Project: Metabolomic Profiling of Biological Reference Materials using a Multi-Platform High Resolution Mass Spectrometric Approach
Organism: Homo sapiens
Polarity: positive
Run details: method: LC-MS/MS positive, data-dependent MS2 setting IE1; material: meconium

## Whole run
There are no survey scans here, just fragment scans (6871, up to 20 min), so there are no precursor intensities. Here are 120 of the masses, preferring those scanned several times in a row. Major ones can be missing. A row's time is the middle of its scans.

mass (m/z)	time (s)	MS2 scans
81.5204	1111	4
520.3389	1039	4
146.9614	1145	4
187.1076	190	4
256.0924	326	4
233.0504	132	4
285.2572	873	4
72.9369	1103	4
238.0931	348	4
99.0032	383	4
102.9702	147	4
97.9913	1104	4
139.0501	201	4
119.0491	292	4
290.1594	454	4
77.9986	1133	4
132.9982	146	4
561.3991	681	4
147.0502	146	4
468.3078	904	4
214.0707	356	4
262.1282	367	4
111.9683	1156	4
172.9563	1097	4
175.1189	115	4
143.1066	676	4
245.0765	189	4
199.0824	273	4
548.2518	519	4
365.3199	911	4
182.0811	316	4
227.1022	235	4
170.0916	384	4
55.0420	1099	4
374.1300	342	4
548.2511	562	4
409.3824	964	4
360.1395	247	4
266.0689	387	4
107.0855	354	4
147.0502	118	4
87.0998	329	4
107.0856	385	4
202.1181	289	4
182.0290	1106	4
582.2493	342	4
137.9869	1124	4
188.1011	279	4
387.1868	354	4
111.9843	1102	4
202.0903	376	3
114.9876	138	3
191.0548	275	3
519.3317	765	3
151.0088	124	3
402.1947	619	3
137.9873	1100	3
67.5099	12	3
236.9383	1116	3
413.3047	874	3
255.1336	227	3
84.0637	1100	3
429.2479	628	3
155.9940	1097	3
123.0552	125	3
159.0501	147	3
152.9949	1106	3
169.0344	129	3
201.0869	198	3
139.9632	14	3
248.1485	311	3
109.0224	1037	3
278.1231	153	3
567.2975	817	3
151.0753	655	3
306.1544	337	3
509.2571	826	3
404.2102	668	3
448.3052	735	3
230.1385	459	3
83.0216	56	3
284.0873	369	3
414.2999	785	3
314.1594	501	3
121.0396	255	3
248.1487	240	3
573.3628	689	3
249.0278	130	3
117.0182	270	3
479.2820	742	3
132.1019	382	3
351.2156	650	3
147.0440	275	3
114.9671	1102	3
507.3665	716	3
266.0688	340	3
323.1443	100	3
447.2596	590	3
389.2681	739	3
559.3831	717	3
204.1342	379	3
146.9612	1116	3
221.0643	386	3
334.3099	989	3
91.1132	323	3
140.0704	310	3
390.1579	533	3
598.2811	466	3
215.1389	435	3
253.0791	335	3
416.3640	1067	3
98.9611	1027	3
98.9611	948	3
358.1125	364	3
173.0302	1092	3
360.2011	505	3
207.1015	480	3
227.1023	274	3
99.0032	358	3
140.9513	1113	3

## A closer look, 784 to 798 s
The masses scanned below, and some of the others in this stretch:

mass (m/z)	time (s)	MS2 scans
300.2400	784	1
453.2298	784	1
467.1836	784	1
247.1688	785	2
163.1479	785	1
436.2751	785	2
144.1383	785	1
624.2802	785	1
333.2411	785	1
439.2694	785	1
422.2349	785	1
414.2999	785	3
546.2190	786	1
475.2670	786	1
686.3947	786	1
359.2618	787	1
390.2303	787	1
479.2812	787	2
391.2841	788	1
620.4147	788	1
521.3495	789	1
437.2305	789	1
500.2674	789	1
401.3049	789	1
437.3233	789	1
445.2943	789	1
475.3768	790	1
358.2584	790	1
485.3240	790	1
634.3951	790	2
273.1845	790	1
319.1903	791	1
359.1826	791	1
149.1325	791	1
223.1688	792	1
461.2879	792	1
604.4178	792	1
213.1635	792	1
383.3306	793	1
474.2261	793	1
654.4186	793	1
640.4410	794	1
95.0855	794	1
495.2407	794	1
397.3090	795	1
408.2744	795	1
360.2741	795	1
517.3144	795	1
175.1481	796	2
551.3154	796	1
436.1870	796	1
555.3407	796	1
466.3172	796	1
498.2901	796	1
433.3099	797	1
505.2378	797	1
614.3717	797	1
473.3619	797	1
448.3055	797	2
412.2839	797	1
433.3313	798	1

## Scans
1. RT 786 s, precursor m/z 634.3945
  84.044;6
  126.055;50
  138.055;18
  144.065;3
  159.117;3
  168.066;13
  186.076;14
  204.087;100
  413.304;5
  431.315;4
Tentative composition C35H56NO9+. (p = 0.54).
Peak formulas, by exact mass: 84.044: C4H6NO+; 126.055: C6H8NO2+; 138.055: C7H8NO2+; 168.066: C8H10NO3+; 186.076: C8H12NO4+; 204.087: C8H14NO5+; 413.304: C27H41O3+
Structure candidates for C35H55NO9 [M+H]+, most likely first: CC(=O)NC1C(OC2CCC3(C)C(CCC4C3CC(=O)C3(C)C4CC4OC5(CCC(C)CO5)C(C)C43)C2)OC(CO)C(O)C1O, p=12%; CC(=O)NC1C(OC2CCC3(C)C(=CCC4C3CCC3(C)C4CC4OC5(CCC(C)CO5)C(C)C43O)C2)OC(CO)C(O)C1O (in silico), p=6%; something else, p=82%

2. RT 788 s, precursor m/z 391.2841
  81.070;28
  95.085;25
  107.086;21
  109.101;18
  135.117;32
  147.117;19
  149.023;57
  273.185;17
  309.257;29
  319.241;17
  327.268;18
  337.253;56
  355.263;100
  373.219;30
Ion formula C24H39O4+; adduct and structure open. (p = 1.00).
Peak formulas, by exact mass: 81.070: C6H9+; 95.085: C7H11+; 107.086: C8H11+; 109.101: C8H13+; 135.117: C10H15+; 147.117: C11H15+; 149.023: C8H5O3+; 273.185: C18H25O2+; 309.257: C23H33+; 319.241: C24H31+; 327.268: C23H35O+; 337.253: C24H33O+; 355.263: C24H35O2+

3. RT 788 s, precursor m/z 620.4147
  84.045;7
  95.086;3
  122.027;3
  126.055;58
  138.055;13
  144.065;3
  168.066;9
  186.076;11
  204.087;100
Tentative composition C35H58NO8+. (p = 0.66).
Peak formulas, by exact mass: 84.045: C4H6NO+; 126.055: C6H8NO2+; 138.055: C7H8NO2+; 168.066: C8H10NO3+; 186.076: C8H12NO4+; 204.087: C8H14NO5+

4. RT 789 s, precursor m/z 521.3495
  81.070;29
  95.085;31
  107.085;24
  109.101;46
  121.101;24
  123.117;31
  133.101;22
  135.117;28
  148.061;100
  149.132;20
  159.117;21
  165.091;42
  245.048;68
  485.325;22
Tentative composition C30H49O7+. (p = 0.78).
Peak formulas, by exact mass: 81.070: C6H9+; 95.085: C7H11+; 107.085: C8H11+; 109.101: C8H13+; 121.101: C9H13+; 123.117: C9H15+; 133.101: C10H13+; 135.117: C10H15+; 149.132: C11H17+; 159.117: C12H15+; 165.091: C10H13O2+; 485.325: C30H45O5+

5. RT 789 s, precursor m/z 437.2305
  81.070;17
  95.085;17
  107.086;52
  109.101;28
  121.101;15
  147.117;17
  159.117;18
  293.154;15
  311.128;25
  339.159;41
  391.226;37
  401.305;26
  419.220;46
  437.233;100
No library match. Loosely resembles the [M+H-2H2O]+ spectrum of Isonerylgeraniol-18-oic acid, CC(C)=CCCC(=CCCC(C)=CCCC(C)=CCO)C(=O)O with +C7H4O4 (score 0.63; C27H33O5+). Ranked ion formulas (unconfirmed): C27H33O5+ 0.82. Under C27H33O5+: peaks explained: 419.220 C27H31O4+, 391.226 C26H31O3+, 339.159 C21H23O4+, 311.128 C19H19O4+, 293.154 C20H21O2+, 159.117 C12H15+, 147.117 C11H15+, 121.101 C9H13+, 109.101 C8H13+, 107.086 C8H11+, 95.085 C7H11+, 81.070 C6H9+. Mass differences fit H2O to 419.220, CH2O2 to 391.226.

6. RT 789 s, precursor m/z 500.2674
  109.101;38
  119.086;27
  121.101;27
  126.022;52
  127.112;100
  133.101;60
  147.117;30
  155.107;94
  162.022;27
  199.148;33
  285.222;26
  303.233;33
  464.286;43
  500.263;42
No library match. Ranked ion formulas (unconfirmed): C25H42NO7S+ 0.64. Under C25H42NO7S+: fragments: 303.233 C20H31O2+, 285.222 C20H29O+, 199.148 C15H19+, 162.022 C5H8NO3S+, 155.107 C9H15O2+, 147.117 C11H15+, 133.101 C10H13+, 127.112 C8H15O+, 126.022 C2H8NO3S+, 121.101 C9H13+, 119.086 C9H11+, 109.101 C8H13+.

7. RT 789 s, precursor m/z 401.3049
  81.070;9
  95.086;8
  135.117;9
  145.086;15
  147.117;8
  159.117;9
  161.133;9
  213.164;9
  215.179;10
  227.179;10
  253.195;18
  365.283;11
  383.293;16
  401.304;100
Level 3: related to the [M+H-2H2O]+ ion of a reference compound, CC(CCC(O)CCO)C1CCC2C3C(O)CC4CC(O)CCC4(C)C3CC(O)C12C, with -H2 (-2.0157 Da). That gives C26H41O3+. The formula is firmer than the structure.
Peak formulas, by exact mass: 95.086: C7H11+; 135.117: C10H15+; 147.117: C11H15+; 159.117: C12H15+; 161.133: C12H17+; 213.164: C16H21+; 215.179: C16H23+; 227.179: C17H23+; 253.195: C19H25+; 365.283: C26H37O+; 383.293: C26H39O2+; 401.304: precursor

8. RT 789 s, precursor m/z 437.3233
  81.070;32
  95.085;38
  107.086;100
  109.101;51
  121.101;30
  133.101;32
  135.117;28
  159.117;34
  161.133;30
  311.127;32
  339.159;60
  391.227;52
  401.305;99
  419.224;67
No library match. Formula: undetermined. Low-mass fragments fit 161.133 C12H17+, 159.117 C12H15+, 135.117 C10H15+, 133.101 C10H13+, 121.101 C9H13+, 109.101 C8H13+, 107.086 C8H11+, 95.085 C7H11+, 81.070 C6H9+.

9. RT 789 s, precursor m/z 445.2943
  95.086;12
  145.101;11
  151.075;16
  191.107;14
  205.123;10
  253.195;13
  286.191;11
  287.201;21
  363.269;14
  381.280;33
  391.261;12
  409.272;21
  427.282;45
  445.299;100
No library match. Formula: undetermined. Mass differences fit 2 H2O to 409.272, CH2O2 + H2O to 381.280. Low-mass fragments fit 145.101 C11H13+, 95.086 C7H11+.

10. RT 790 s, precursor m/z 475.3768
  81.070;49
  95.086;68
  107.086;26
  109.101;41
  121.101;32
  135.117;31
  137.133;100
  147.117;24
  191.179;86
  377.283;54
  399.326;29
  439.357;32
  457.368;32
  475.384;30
Tentative composition C30H51O4+. (p = 0.83).
Peak formulas, by exact mass: 81.070: C6H9+; 95.086: C7H11+; 107.086: C8H11+; 109.101: C8H13+; 121.101: C9H13+; 135.117: C10H15+; 137.133: C10H17+; 147.117: C11H15+; 191.179: C14H23+; 377.283: C27H37O+; 399.326: C27H43O2+; 439.357: C30H47O2+; 457.368: C30H49O3+; 475.384: precursor

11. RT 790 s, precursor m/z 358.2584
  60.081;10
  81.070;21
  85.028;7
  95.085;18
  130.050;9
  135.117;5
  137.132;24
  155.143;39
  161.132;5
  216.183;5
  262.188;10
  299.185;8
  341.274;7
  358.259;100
Tentative composition C19H36NO5+. (p = 0.59).
Peak formulas, by exact mass: 60.081: C3H10N+; 81.070: C6H9+; 85.028: C4H5O2+; 95.085: C7H11+; 130.050: C5H8NO3+; 135.117: C10H15+; 137.132: C10H17+; 155.143: C10H19O+; 161.132: C12H17+; 299.185: C16H27O5+; 358.259: precursor

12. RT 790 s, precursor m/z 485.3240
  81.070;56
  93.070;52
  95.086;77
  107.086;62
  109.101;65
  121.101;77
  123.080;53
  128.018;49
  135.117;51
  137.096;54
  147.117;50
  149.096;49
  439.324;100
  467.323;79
Tentative composition C30H45O5+. A better scan would help confirm this. (p = 0.75).
Peak formulas, by exact mass: 81.070: C6H9+; 93.070: C7H9+; 95.086: C7H11+; 107.086: C8H11+; 109.101: C8H13+; 121.101: C9H13+; 123.080: C8H11O+; 135.117: C10H15+; 137.096: C9H13O+; 147.117: C11H15+; 149.096: C10H13O+

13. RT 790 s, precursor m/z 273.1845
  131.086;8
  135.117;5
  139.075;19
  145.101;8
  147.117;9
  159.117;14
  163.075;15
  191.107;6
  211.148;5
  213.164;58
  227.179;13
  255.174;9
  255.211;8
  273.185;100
Ion formula C18H25O2+; adduct and structure open. (p = 1.00).
Peak formulas, by exact mass: 131.086: C10H11+; 135.117: C10H15+; 139.075: C8H11O2+; 145.101: C11H13+; 147.117: C11H15+; 159.117: C12H15+; 163.075: C10H11O2+; 191.107: C12H15O2+; 211.148: C16H19+; 213.164: C16H21+; 227.179: C17H23+; 255.174: C18H23O+; 273.185: precursor

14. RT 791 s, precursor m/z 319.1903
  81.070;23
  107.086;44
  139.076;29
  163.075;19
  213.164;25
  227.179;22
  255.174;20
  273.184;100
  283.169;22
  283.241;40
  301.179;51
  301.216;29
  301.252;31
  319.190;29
Ion formula C19H27O4+; adduct and structure open. (p = 0.99).
Peak formulas, by exact mass: 81.070: C6H9+; 107.086: C8H11+; 139.076: C8H11O2+; 163.075: C10H11O2+; 213.164: C16H21+; 227.179: C17H23+; 255.174: C18H23O+; 273.184: C18H25O2+; 283.169: C19H23O2+; 301.179: C19H25O3+; 319.190: precursor

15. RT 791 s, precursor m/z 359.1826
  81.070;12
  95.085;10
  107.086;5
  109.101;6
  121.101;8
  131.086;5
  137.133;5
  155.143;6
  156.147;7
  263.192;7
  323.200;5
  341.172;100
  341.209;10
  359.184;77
Likely formula C19H28O5 ([M+Na]+, ion C19H28NaO5+). (p = 0.76).
Peak formulas, by exact mass: 81.070: C6H9+; 95.085: C7H11+; 107.086: C8H11+; 109.101: C8H13+; 121.101: C9H13+; 131.086: C10H11+; 137.133: C10H17+; 155.143: C10H19O+; 341.172: C19H26NaO4+; 359.184: precursor

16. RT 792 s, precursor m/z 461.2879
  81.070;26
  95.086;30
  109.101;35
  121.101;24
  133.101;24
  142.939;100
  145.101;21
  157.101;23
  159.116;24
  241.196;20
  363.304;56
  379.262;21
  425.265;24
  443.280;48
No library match. Formula: undetermined. Low-mass fragments fit 159.116 C12H15+, 157.101 C12H13+, 145.101 C11H13+, 133.101 C10H13+, 121.101 C9H13+, 109.101 C8H13+, 95.086 C7H11+, 81.070 C6H9+.

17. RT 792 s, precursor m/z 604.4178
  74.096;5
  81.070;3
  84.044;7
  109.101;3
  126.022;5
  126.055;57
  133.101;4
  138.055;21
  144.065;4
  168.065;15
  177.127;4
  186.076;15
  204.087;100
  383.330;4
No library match. Ranked ion formulas (unconfirmed): C33H59NNaO7+ 0.16. Low-mass fragments fit 168.065 C8H10NO3+, 138.055 C7H8NO2+, 126.055 C6H8NO2+, 84.044 C4H6NO+, 74.096 C4H12N+.

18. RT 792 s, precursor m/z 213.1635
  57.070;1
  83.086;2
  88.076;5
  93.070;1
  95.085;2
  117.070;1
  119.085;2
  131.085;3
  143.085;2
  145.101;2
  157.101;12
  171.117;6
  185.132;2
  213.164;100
Ion formula C16H21+; adduct and structure open. (p = 1.00).
Peak formulas, by exact mass: 57.070: C4H9+; 83.086: C6H11+; 93.070: C7H9+; 95.085: C7H11+; 117.070: C9H9+; 119.085: C9H11+; 131.085: C10H11+; 143.085: C11H11+; 145.101: C11H13+; 157.101: C12H13+; 171.117: C13H15+; 185.132: C14H17+; 213.164: precursor

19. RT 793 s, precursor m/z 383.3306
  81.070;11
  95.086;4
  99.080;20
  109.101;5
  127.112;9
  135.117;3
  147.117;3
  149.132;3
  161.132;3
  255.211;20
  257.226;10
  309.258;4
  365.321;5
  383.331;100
Ion formula C27H43O+; adduct and structure open. (p = 1.00).
Peak formulas, by exact mass: 81.070: C6H9+; 95.086: C7H11+; 99.080: C6H11O+; 109.101: C8H13+; 127.112: C8H15O+; 135.117: C10H15+; 147.117: C11H15+; 149.132: C11H17+; 161.132: C12H17+; 255.211: C19H27+; 257.226: C19H29+; 309.258: C23H33+; 365.321: C27H41+; 383.331: precursor

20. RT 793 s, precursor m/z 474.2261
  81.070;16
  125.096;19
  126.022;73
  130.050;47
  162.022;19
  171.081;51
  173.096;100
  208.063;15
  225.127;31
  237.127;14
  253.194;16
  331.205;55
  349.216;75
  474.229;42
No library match. Ranked ion formulas (unconfirmed): C21H36N3O7S+ 0.49. Low-mass fragments fit 130.050 C5H8NO3+, 125.096 C8H13O+, 81.070 C6H9+.

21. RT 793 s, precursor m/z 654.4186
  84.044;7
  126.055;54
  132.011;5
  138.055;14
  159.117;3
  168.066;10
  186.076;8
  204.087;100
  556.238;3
Likely formula C35H59NO10 ([M+H]+, ion C35H60NO10+). (p = 0.72).
Peak formulas, by exact mass: 84.044: C4H6NO+; 126.055: C6H8NO2+; 138.055: C7H8NO2+; 168.066: C8H10NO3+; 186.076: C8H12NO4+; 204.087: C8H14NO5+

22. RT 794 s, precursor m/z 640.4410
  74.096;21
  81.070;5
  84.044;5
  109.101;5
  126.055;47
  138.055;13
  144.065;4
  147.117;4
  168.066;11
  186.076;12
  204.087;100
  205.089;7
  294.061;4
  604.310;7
Likely formula C35H61NO9 ([M+H]+, ion C35H62NO9+). (p = 0.83). Class: Steroids and steroid derivatives.
Peak formulas, by exact mass: 74.096: C4H12N+; 81.070: C6H9+; 84.044: C4H6NO+; 109.101: C8H13+; 126.055: C6H8NO2+; 138.055: C7H8NO2+; 147.117: C11H15+; 168.066: C8H10NO3+; 186.076: C8H12NO4+; 204.087: C8H14NO5+; 294.061: C13H12NO7+

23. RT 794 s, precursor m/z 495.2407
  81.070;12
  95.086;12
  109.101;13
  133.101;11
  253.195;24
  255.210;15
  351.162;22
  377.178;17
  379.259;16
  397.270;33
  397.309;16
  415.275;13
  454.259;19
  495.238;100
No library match. Formula: undetermined. Mass differences fit HPO3 to 415.275. Low-mass fragments fit 133.101 C10H13+, 109.101 C8H13+, 95.086 C7H11+, 81.070 C6H9+.

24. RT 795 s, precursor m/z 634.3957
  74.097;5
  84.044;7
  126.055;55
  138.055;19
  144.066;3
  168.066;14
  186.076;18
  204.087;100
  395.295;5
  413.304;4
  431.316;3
Tentative composition C35H56NO9+. (p = 0.54).
Peak formulas, by exact mass: 74.097: C4H12N+; 84.044: C4H6NO+; 126.055: C6H8NO2+; 138.055: C7H8NO2+; 168.066: C8H10NO3+; 186.076: C8H12NO4+; 204.087: C8H14NO5+; 395.295: C27H39O2+
Structure candidates for C35H55NO9 [M+H]+, most likely first: CC(=O)NC1C(OC2CCC3(C)C(CCC4C3CC(=O)C3(C)C4CC4OC5(CCC(C)CO5)C(C)C43)C2)OC(CO)C(O)C1O, p=12%; CC(=O)NC1C(OC2CCC3(C)C(=CCC4C3CCC3(C)C4CC4OC5(CCC(C)CO5)C(C)C43O)C2)OC(CO)C(O)C1O (in silico), p=6%; something else, p=82%

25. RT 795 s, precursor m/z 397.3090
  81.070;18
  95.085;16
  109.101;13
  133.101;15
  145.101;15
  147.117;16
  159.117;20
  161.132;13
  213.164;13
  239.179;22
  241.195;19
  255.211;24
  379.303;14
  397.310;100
Ion formula C27H41O2+; adduct and structure open. (p = 1.00).
Peak formulas, by exact mass: 81.070: C6H9+; 95.085: C7H11+; 109.101: C8H13+; 133.101: C10H13+; 145.101: C11H13+; 147.117: C11H15+; 159.117: C12H15+; 161.132: C12H17+; 213.164: C16H21+; 239.179: C18H23+; 241.195: C18H25+; 255.211: C19H27+; 397.310: precursor

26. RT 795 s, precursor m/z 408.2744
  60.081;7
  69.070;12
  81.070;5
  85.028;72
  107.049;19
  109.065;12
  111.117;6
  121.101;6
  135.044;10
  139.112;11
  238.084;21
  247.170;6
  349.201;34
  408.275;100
Lipid: CAR 16:4;O (C23H37NO5, [M+H]+).
Peak formulas, by exact mass: 60.081: C3H10N+; 69.070: C5H9+; 81.070: C6H9+; 85.028: C4H5O2+; 107.049: C7H7O+; 109.065: C7H9O+; 111.117: C8H15+; 121.101: C9H13+; 135.044: C8H7O2+; 139.112: C9H15O+; 238.084: C12H14O5+•; 247.170: C16H23O2+; 349.201: C20H29O5+; 408.275: precursor

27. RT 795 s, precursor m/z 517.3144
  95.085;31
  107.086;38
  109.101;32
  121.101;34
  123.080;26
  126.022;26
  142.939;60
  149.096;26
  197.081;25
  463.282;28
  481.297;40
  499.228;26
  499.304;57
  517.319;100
Tentative composition C30H45O7+. A better scan would help confirm this. (p = 0.68).
Peak formulas, by exact mass: 95.085: C7H11+; 107.086: C8H11+; 109.101: C8H13+; 121.101: C9H13+; 123.080: C8H11O+; 149.096: C10H13O+; 197.081: C10H13O4+; 499.304: C30H43O6+; 517.319: precursor

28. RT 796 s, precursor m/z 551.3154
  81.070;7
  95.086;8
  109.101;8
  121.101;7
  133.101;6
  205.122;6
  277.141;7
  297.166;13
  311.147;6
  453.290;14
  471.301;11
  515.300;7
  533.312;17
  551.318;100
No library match. Formula: undetermined. Low-mass fragments fit 133.101 C10H13+, 121.101 C9H13+, 109.101 C8H13+, 95.086 C7H11+, 81.070 C6H9+.

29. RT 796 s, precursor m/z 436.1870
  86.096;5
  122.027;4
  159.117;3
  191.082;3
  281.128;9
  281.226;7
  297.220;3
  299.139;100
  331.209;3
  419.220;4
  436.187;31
Tentative composition C24H26N3O5+. (p = 0.59).
Peak formulas, by exact mass: 86.096: C5H12N+; 281.128: C17H17N2O2+; 299.139: C17H19N2O3+; 436.187: precursor

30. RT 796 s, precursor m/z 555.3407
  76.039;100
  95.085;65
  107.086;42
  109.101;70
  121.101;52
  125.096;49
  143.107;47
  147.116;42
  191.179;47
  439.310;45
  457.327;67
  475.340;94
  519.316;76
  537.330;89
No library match. Formula: undetermined. Mass differences fit H2O to 537.330. Low-mass fragments fit 143.107 C8H15O2+, 125.096 C8H13O+, 121.101 C9H13+, 109.101 C8H13+, 107.086 C8H11+, 95.085 C7H11+, 76.039 C2H6NO2+.

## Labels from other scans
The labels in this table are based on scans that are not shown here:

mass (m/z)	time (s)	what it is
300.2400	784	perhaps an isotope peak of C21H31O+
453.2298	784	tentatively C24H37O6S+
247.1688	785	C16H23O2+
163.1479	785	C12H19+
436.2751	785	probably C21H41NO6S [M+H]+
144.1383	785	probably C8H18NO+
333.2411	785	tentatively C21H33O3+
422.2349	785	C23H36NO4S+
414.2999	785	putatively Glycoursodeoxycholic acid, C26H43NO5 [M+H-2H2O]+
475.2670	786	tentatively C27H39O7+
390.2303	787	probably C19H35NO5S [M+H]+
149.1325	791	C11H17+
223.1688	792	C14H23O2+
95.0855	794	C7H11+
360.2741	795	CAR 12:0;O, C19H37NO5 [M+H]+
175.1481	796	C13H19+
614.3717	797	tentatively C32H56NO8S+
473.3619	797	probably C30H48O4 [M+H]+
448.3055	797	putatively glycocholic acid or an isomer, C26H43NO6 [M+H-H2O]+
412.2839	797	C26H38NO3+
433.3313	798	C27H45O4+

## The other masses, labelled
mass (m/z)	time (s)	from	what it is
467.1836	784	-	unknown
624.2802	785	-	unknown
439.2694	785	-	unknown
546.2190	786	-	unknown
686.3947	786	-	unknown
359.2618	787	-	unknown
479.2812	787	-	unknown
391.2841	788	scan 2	C24H39O4+
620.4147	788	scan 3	tentatively C35H58NO8+
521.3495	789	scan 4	tentatively C30H49O7+
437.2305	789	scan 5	unknown
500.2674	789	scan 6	unknown
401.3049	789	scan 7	C26H41O3+
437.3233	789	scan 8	unknown
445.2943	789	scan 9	unknown
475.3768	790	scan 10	tentatively C30H51O4+
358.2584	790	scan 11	tentatively C19H36NO5+
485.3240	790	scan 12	tentatively C30H45O5+
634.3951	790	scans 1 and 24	tentatively C35H56NO9+
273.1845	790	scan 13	C18H25O2+
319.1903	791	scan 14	C19H27O4+
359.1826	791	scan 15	probably C19H28O5 [M+Na]+
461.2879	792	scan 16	unknown
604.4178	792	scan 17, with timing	probably [M+H-2H2O]+ of the molecule that gives 640.4410 (C35H61NO9)
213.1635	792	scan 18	C16H21+
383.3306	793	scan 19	C27H43O+
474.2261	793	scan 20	unknown
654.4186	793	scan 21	probably C35H59NO10 [M+H]+
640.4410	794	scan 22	probably C35H61NO9 [M+H]+
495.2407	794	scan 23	unknown
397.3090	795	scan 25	C27H41O2+
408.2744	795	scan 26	CAR 16:4;O, C23H37NO5 [M+H]+
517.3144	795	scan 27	tentatively C30H45O7+
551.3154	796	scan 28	unknown
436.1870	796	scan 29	tentatively C24H26N3O5+
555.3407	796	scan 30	unknown
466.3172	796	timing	probably [M+H]+ of the molecule that gives 448.3055 (putatively glycocholic acid or an isomer)
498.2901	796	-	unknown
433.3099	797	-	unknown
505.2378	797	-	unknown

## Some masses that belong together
- At 794 s, 2 masses probably come from one molecule, C35H61NO9: 640.4410 [M+H]+ and 604.4178 [M+H-2H2O]+.
- At 797 s, 2 masses probably come from one molecule, putatively glycocholic acid or an isomer (C26H43NO6): 448.3055 [M+H-H2O]+ and 466.3172 [M+H]+.